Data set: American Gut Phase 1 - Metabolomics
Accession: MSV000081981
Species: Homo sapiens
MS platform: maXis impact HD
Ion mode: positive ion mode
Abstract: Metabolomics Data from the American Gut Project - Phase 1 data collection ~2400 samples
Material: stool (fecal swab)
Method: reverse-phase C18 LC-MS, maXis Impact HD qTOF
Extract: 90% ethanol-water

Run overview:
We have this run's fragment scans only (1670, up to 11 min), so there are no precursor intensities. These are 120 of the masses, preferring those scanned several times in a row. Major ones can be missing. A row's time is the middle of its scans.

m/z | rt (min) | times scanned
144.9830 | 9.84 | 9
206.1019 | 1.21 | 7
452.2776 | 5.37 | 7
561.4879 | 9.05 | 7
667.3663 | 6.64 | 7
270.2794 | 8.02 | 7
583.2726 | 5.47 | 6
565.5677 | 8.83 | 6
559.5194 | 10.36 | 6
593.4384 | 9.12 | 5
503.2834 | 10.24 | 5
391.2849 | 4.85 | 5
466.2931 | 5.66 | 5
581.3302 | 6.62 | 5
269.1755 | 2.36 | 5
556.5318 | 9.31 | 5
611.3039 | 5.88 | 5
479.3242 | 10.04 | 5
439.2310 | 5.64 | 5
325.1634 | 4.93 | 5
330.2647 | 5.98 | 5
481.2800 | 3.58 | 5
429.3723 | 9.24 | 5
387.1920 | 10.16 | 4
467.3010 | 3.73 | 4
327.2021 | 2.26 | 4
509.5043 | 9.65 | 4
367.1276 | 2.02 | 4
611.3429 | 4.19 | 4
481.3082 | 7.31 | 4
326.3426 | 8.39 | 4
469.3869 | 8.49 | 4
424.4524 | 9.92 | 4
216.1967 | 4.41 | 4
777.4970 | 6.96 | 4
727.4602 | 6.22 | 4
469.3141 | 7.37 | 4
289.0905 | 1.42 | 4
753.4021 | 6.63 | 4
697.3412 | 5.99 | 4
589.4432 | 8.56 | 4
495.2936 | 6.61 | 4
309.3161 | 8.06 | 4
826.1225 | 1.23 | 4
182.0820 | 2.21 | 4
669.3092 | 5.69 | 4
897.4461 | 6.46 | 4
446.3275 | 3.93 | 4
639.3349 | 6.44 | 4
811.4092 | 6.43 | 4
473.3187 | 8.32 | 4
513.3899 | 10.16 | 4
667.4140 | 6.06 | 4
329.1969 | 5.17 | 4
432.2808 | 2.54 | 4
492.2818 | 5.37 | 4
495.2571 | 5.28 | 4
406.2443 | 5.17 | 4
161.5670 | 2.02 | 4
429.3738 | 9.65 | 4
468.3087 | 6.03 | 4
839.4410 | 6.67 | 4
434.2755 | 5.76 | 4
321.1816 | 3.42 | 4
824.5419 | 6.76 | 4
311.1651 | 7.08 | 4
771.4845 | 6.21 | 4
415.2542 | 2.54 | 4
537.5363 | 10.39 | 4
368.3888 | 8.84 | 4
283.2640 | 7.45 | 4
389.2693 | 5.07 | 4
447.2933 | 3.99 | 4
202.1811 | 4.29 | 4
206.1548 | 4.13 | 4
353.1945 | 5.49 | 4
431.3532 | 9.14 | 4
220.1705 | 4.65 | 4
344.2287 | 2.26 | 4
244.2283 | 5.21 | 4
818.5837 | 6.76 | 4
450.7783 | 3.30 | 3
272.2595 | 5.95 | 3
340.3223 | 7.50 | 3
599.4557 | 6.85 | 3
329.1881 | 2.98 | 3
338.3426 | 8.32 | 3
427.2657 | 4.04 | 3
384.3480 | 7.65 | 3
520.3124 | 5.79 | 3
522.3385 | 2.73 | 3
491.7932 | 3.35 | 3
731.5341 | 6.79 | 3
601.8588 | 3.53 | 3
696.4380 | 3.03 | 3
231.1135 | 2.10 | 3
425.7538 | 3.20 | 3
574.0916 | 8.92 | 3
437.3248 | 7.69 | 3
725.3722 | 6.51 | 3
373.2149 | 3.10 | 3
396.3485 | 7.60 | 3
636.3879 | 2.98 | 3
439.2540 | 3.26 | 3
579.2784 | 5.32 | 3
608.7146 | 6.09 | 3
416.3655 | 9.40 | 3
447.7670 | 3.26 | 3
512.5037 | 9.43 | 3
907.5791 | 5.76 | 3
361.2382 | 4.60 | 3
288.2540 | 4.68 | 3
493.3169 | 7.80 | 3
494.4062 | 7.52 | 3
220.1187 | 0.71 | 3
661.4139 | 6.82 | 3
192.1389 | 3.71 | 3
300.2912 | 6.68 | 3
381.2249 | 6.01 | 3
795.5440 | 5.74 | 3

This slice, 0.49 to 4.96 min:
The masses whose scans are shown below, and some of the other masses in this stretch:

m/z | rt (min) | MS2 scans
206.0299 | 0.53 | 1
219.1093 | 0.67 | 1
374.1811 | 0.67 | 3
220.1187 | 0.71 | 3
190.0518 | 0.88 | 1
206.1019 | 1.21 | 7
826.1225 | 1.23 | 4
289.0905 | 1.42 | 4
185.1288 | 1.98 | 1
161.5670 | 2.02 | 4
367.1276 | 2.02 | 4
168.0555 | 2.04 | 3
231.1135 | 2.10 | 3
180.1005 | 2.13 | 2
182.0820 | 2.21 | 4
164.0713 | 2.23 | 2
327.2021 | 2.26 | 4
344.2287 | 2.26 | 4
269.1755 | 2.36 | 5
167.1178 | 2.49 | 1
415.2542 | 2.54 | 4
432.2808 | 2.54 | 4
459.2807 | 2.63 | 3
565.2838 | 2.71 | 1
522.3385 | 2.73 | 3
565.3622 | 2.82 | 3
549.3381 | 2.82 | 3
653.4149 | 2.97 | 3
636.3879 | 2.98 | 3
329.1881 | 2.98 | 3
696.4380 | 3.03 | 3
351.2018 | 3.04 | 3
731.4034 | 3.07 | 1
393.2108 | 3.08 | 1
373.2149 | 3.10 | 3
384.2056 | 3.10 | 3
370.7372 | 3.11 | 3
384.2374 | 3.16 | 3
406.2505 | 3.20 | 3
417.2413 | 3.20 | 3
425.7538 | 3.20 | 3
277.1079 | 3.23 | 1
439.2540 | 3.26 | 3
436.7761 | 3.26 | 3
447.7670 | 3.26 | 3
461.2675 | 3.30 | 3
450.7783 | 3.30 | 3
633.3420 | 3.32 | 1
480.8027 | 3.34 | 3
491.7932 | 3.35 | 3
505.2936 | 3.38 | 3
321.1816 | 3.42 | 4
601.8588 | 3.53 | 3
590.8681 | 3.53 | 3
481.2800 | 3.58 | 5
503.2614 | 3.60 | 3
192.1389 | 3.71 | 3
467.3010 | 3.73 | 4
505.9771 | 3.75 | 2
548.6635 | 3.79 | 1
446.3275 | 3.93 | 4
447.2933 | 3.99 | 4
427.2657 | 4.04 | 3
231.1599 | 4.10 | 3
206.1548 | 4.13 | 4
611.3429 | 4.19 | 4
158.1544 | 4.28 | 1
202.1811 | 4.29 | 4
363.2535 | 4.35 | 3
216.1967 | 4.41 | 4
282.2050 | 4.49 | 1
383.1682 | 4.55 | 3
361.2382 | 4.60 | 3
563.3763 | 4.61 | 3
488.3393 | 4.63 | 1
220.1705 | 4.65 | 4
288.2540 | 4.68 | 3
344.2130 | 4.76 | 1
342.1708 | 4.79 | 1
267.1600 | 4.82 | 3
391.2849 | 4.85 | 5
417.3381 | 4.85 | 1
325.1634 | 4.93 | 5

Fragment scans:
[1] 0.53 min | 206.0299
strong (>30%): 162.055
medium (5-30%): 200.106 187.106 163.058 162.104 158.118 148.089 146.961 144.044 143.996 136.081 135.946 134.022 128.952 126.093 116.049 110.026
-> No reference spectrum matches. No formula scored well.

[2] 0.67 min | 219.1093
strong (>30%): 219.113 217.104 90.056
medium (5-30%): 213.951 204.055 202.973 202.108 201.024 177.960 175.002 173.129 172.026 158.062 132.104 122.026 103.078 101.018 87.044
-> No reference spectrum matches. No formula scored well. Fragments with one fitting formula: 90.056 C3H8NO2+, 87.044 C4H7O2+.

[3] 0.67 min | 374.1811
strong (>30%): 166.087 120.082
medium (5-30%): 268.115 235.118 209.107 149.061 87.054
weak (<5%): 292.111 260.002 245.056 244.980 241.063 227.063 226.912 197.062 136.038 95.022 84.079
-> Tentative composition C17H28NO8+. This scan alone may not settle the call. (p = 0.78).
Assigned peaks: 120.082: C8H10N+ | 149.061: C9H9O2+ | 166.087: C9H12NO2+ | 235.118: C10H19O6+

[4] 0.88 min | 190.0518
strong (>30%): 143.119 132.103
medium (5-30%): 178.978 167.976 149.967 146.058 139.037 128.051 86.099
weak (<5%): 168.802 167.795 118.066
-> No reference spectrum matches. No formula scored well.

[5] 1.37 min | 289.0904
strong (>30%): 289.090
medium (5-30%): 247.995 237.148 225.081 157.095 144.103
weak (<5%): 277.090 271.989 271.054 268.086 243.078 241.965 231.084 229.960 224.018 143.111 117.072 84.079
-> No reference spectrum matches. No formula scored well.

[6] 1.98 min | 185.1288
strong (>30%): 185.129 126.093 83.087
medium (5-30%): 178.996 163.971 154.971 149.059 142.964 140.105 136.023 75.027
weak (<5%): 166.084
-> Ion C9H17N2O2+, likely [M+H]+ of C9H16N2O2; structure open. This scan alone may not settle the call. (p = 0.80).
Assigned peaks: 126.093: C7H12NO+ (loss of C2H5NO) | 185.129: precursor

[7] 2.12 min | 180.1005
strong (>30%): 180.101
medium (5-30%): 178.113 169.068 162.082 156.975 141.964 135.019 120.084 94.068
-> Tentative composition C8H15NNaO2+. This scan alone may not settle the call.

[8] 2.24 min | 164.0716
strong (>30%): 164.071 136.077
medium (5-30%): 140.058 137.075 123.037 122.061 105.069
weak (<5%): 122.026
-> Ion formula C9H10NO2+; adduct and structure open. This scan alone may not settle the call.

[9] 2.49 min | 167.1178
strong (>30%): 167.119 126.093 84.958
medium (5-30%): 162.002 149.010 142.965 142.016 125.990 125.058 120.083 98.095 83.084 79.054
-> Ion formula C9H15N2O+; adduct and structure open. This ion alone may not settle the call. Some main peaks are unassigned, so the spectrum may be mixed.

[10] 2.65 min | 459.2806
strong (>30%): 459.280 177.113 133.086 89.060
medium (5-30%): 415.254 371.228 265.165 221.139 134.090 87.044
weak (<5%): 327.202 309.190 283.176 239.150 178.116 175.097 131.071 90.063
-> decaethylene glycol, C20H42O11, [M+H]+, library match (level 2). SMILES OCCOCCOCCOCCOCCOCCOCCOCCOCCOCCO No standard was run, so an isomer is possible. Belongs to Organooxygen compounds.
Assigned peaks: 87.044: C4H7O2+ | 89.060: C4H9O2+ (*CCOCCO) | 131.071: C6H11O3+ | 133.086: C6H13O3+ (*CCOCCOCCO) | 175.097: C8H15O4+ | 177.113: C8H17O4+ (*CCOCCOCCOCCO) | 221.139: C10H21O5+ (*CCOCCOCCOCCOCCO) | 239.150: C10H23O6+ (*OCCOCCOCCOCCOCCO) | 265.165: C12H25O6+ (*CCOCCOCCOCCOCCOCCO) | 283.176: C12H27O7+ (*OCCOCCOCCOCCOCCOCCO) | 309.190: C14H29O7+ (*CCOCCOCCOCCOCCOCCOCCO) | 327.202: C14H31O8+ (*OCCOCCOCCOCCOCCOCCOCCO) | 371.228: C16H35O9+ (*OCCOCCOCCOCCOCCOCCOCCOCCO) | 415.254: C18H39O10+ (loss of C2H4O) | 459.280: precursor

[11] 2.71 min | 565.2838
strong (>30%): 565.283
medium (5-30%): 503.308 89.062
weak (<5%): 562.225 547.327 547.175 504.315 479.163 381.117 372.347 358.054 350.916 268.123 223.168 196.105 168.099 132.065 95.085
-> Tentative composition C24H46NaO13+. This ion alone may not settle the call.

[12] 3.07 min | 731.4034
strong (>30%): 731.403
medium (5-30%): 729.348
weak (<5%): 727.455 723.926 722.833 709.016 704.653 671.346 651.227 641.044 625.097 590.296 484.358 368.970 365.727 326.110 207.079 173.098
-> Tentative composition C31H64NaO17+. This ion alone may not settle the call.

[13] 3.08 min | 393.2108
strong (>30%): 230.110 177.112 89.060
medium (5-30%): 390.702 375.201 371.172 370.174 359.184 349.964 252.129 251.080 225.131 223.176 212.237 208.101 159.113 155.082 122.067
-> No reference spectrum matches. No formula scored well. Neutral losses: H2O to 375.201. Fragments with one fitting formula: 89.060 C4H9O2+.

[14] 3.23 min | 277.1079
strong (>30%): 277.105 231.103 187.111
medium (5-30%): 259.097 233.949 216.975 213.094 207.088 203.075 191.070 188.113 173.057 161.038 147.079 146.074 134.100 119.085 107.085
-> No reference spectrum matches. No formula scored well. Neutral losses: CH2O2 to 231.103, CH2O2 + H2O to 213.094. Fragments with one fitting formula: 107.085 C8H11+.

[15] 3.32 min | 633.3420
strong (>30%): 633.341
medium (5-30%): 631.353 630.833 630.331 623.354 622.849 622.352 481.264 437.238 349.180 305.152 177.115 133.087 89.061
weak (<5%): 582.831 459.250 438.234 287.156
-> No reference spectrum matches. No formula scored well. Fragments with one fitting formula: 89.061 C4H9O2+.

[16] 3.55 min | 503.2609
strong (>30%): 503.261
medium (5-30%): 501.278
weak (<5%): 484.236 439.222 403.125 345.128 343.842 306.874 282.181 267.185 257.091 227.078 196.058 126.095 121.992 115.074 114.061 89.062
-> Tentative composition C26H40NaO8+. This ion alone may not settle the call.

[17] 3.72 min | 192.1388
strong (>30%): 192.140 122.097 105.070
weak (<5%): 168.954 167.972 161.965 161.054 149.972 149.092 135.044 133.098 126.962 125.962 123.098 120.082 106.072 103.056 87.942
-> Tentative composition C12H18NO+. The call may need more than this one scan. (p = 0.62).
Assigned peaks: 105.070: C8H9+ (loss of C4H9NO) | 122.097: C8H12N+ (loss of C4H6O) | 192.140: precursor
Candidates for C12H17NO [M+H]+, with the chance of each: 0.13 N-Phenethylisobutyramide, CC(C)C(=O)NCCc1ccccc1 | 0.07 C4 0 N-Acyl 2-phenylethylamine, CCCC(=O)NCCc1ccccc1 | 0.80 not listed

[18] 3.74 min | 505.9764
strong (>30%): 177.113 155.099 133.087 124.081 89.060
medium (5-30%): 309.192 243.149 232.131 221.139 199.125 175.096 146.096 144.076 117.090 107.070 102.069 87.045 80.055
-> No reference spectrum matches. No formula scored well. Fragments with one fitting formula: 133.087 C6H13O3+, 89.060 C4H9O2+, 87.045 C4H7O2+.

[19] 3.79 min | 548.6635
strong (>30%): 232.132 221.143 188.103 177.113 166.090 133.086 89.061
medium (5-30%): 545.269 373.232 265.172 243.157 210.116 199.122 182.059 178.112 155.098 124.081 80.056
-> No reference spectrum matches. No formula scored well. Fragments with one fitting formula: 89.061 C4H9O2+.

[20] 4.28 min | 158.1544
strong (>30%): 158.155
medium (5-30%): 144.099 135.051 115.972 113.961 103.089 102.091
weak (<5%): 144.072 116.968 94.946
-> Tentative composition C9H20NO+. This scan alone may not settle the call.

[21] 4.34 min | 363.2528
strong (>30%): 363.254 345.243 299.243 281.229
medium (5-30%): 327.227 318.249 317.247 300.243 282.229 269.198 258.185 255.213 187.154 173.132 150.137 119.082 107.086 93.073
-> Ion formula C22H35O4+; adduct and structure open. This scan alone may not settle the call. (p = 0.96).
Assigned peaks: 107.086: C8H11+ | 173.132: C13H17+ | 255.213: C19H27+ | 281.229: C21H29+ | 317.247: C21H33O2+ (loss of CH2O2) | 345.243: C22H33O3+ (loss of H2O) | 363.254: precursor

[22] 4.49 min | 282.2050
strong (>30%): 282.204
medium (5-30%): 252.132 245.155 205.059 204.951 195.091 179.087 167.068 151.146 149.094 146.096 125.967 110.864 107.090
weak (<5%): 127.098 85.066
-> Tentative composition C14H29NNaO3+. This ion alone may not settle the call.

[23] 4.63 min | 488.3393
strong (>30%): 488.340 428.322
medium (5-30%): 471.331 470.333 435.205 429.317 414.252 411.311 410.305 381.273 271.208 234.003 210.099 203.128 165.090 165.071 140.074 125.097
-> Ion formula C29H46NO5+; adduct and structure open. This scan alone may not settle the call.

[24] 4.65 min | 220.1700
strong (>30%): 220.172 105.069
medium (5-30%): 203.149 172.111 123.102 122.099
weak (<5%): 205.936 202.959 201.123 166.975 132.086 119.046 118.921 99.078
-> Tentative composition C14H22NO+. The call may need more than this one scan.

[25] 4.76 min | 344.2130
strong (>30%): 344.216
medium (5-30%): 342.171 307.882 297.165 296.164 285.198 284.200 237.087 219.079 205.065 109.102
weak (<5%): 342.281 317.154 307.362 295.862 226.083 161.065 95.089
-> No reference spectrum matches. No formula scored well. Fragments with one fitting formula: 109.102 C8H13+.

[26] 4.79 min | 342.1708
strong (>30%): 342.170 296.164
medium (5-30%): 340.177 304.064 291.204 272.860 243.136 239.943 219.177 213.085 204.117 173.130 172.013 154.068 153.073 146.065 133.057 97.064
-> Tentative composition C20H24NO4+. Some main peaks are unassigned, so the spectrum may be mixed.

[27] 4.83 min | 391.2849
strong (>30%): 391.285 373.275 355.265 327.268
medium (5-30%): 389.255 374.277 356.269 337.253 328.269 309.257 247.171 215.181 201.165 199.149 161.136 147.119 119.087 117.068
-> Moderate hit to 12-Ketolithocholic acid, CC(CCC(=O)O)C1CCC2C3CCC4CC(O)CCC4(C)C3CC(=O)C12C; C24H38O4 as [M+H]+. The formula is firmer than the structure.
Assigned peaks: 199.149: C15H19+ | 201.165: C15H21+ | 215.181: C16H23+ | 247.171: C16H23O2+ | 309.257: C23H33+ | 327.268: C23H35O+ (loss of CH2O2 + H2O) | 337.253: C24H33O+ (loss of 3 H2O) | 355.265: C24H35O2+ (loss of 2 H2O) | 373.275: C24H37O3+ (loss of H2O) | 391.285: precursor

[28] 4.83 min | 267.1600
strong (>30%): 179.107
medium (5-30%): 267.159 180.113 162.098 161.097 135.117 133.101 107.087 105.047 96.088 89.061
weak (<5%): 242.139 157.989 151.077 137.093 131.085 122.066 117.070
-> Ion C15H23O4+, likely [M+H]+ of C15H22O4; structure open. (p = 0.84).
Assigned peaks: 107.087: C8H11+ | 133.101: C10H13+ | 135.117: C10H15+ | 161.097: C11H13O+ | 179.107: C11H15O2+ (loss of C4H8O2) | 267.159: precursor
Candidates for C15H22O4 [M+H]+, with the chance of each: 0.06 CC(C)C(=O)OCC1OC(=O)C2C3CCCC3C12C | 0.04 CCCC(=O)OC1CC(C)(C)C2=CC(=O)OC2(C)C1 (in silico) | 0.90 not listed

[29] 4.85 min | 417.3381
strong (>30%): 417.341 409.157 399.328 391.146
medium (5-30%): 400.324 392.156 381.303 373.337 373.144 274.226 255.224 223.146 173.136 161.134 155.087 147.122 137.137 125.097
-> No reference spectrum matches. No formula scored well. Neutral losses: H2O to 399.328. Fragments with one fitting formula: 161.134 C12H17+, 125.097 C8H13O+.

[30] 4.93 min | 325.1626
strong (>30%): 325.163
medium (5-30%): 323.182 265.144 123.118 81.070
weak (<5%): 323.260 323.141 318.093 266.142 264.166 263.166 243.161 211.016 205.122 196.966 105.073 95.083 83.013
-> Ion C15H26NaO6+, likely [M+Na]+ of C15H26O6; structure open. (p = 0.96).
Assigned peaks: 81.070: C6H9+ | 83.013: C4H3O2+ | 123.118: C9H15+ | 243.161: C13H23O4+ (loss of C2H3NaO2) | 265.144: C15H21O4+ | 325.163: precursor
Candidates for C15H26O6 [M+Na]+, with the chance of each: 0.08 2,2-bis(acetyloxymethyl)heptyl acetate, CCCCCC(COC(C)=O)(COC(C)=O)COC(C)=O | 0.08 (3,6-diacetyloxy-2,4-dimethylheptyl) acetate, CC(=O)OCC(C)C(OC(C)=O)C(C)CC(C)OC(C)=O | 0.84 not listed

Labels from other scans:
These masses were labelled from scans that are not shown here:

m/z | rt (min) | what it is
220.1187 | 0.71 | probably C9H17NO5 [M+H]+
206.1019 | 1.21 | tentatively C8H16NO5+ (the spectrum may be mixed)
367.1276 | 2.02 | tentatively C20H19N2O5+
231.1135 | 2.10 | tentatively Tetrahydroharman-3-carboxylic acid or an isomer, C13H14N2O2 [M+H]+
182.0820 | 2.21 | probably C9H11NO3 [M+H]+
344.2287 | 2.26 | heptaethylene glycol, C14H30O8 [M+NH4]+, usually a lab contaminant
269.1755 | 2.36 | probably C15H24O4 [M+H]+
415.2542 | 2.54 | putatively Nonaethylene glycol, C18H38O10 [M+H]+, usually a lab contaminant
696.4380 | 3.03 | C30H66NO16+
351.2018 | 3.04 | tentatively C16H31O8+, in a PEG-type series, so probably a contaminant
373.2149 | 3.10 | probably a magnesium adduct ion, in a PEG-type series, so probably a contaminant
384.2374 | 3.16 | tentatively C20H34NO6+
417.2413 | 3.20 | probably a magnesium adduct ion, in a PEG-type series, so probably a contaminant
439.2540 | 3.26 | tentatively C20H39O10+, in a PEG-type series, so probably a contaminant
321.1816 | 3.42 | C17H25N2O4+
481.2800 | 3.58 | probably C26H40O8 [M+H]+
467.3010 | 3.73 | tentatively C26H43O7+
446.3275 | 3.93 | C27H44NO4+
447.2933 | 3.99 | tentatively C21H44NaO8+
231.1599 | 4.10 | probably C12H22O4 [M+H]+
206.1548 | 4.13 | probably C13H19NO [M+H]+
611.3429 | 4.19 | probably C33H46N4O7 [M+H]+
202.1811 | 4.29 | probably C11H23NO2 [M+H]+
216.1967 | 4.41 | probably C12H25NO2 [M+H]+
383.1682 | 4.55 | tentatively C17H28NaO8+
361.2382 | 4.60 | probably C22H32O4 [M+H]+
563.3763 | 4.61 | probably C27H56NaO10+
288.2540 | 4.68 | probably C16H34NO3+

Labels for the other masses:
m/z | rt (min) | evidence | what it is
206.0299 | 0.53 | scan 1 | unknown
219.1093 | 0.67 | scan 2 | unknown
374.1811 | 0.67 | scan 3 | tentatively C17H28NO8+
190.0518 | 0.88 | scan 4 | unknown
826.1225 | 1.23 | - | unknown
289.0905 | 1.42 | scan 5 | unknown
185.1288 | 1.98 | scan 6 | probably C9H16N2O2 [M+H]+
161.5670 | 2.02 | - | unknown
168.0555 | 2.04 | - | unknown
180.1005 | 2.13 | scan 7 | tentatively C8H15NNaO2+
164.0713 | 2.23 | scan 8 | probably C9H10NO2+
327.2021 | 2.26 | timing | probably [M+H]+ of the molecule that gives 344.2287 (heptaethylene glycol), usually a lab contaminant
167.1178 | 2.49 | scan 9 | probably C9H15N2O+ (the spectrum may be mixed)
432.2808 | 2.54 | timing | probably [M+NH4]+ of the molecule that gives 415.2542 (putatively Nonaethylene glycol), usually a lab contaminant
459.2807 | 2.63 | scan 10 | putatively decaethylene glycol, C20H42O11 [M+H]+, usually a lab contaminant
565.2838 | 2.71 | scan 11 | tentatively C24H46NaO13+
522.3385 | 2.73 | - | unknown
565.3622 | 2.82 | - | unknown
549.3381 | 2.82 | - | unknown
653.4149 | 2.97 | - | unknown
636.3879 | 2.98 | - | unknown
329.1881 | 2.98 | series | probably a PEG-type polymer or detergent, one of a series with steps of C2H4O
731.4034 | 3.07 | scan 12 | tentatively C31H64NaO17+
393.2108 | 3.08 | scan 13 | unknown
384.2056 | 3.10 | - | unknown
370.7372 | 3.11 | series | probably a PEG-type polymer or detergent, one of a series with steps of C2H4O
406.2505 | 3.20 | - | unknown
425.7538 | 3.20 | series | probably a PEG-type polymer or detergent, one of a series with steps of C2H4O
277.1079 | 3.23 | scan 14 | unknown
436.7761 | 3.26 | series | probably a PEG-type polymer or detergent, one of a series with steps of C2H4O
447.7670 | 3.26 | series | probably a PEG-type polymer or detergent, one of a series with steps of C2H4O
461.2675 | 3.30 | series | probably a PEG-type polymer or detergent, one of a series with steps of C2H4O
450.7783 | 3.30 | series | probably a PEG-type polymer or detergent, one of a series with steps of C2H4O
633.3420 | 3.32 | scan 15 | unknown
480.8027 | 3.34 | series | probably a PEG-type polymer or detergent, one of a series with steps of C2H4O
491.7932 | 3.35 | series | probably a PEG-type polymer or detergent, one of a series with steps of C2H4O
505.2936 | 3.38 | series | probably a PEG-type polymer or detergent, one of a series with steps of C2H4O
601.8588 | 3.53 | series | probably a PEG-type polymer or detergent, one of a series with steps of C2H4O
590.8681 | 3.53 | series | probably a PEG-type polymer or detergent, one of a series with steps of C2H4O
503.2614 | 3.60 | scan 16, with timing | probably [M+Na]+ of the molecule that gives 481.2800 (C26H40O8)
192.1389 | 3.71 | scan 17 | tentatively C12H18NO+
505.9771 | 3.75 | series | probably a PEG-type polymer or detergent, one of a series with steps of C2H4O
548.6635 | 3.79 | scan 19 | unknown
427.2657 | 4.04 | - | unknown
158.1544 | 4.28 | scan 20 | tentatively C9H20NO+
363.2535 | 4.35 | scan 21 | probably C22H35O4+
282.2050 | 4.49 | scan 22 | tentatively C14H29NNaO3+
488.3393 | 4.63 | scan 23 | probably C29H46NO5+
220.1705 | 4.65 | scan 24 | tentatively C14H22NO+
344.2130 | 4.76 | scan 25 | unknown
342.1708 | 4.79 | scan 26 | tentatively C20H24NO4+ (the spectrum may be mixed)
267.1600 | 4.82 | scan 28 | probably C15H22O4 [M+H]+
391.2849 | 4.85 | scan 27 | tentatively 12-Ketolithocholic acid or an isomer, C24H38O4 [M+H]+
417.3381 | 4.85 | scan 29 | unknown
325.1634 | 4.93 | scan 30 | probably C15H26O6 [M+Na]+

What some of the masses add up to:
- At 2.26 min, 2 masses probably come from one molecule, heptaethylene glycol (C14H30O8), usually a lab contaminant: 344.2287 [M+NH4]+ and 327.2021 [M+H]+.
- At 2.54 min, 2 masses probably come from one molecule, putatively Nonaethylene glycol (C18H38O10), usually a lab contaminant: 415.2542 [M+H]+ and 432.2808 [M+NH4]+.
- At 3.58 min, 2 masses probably come from one molecule, C26H40O8: 481.2800 [M+H]+ and 503.2614 [M+Na]+.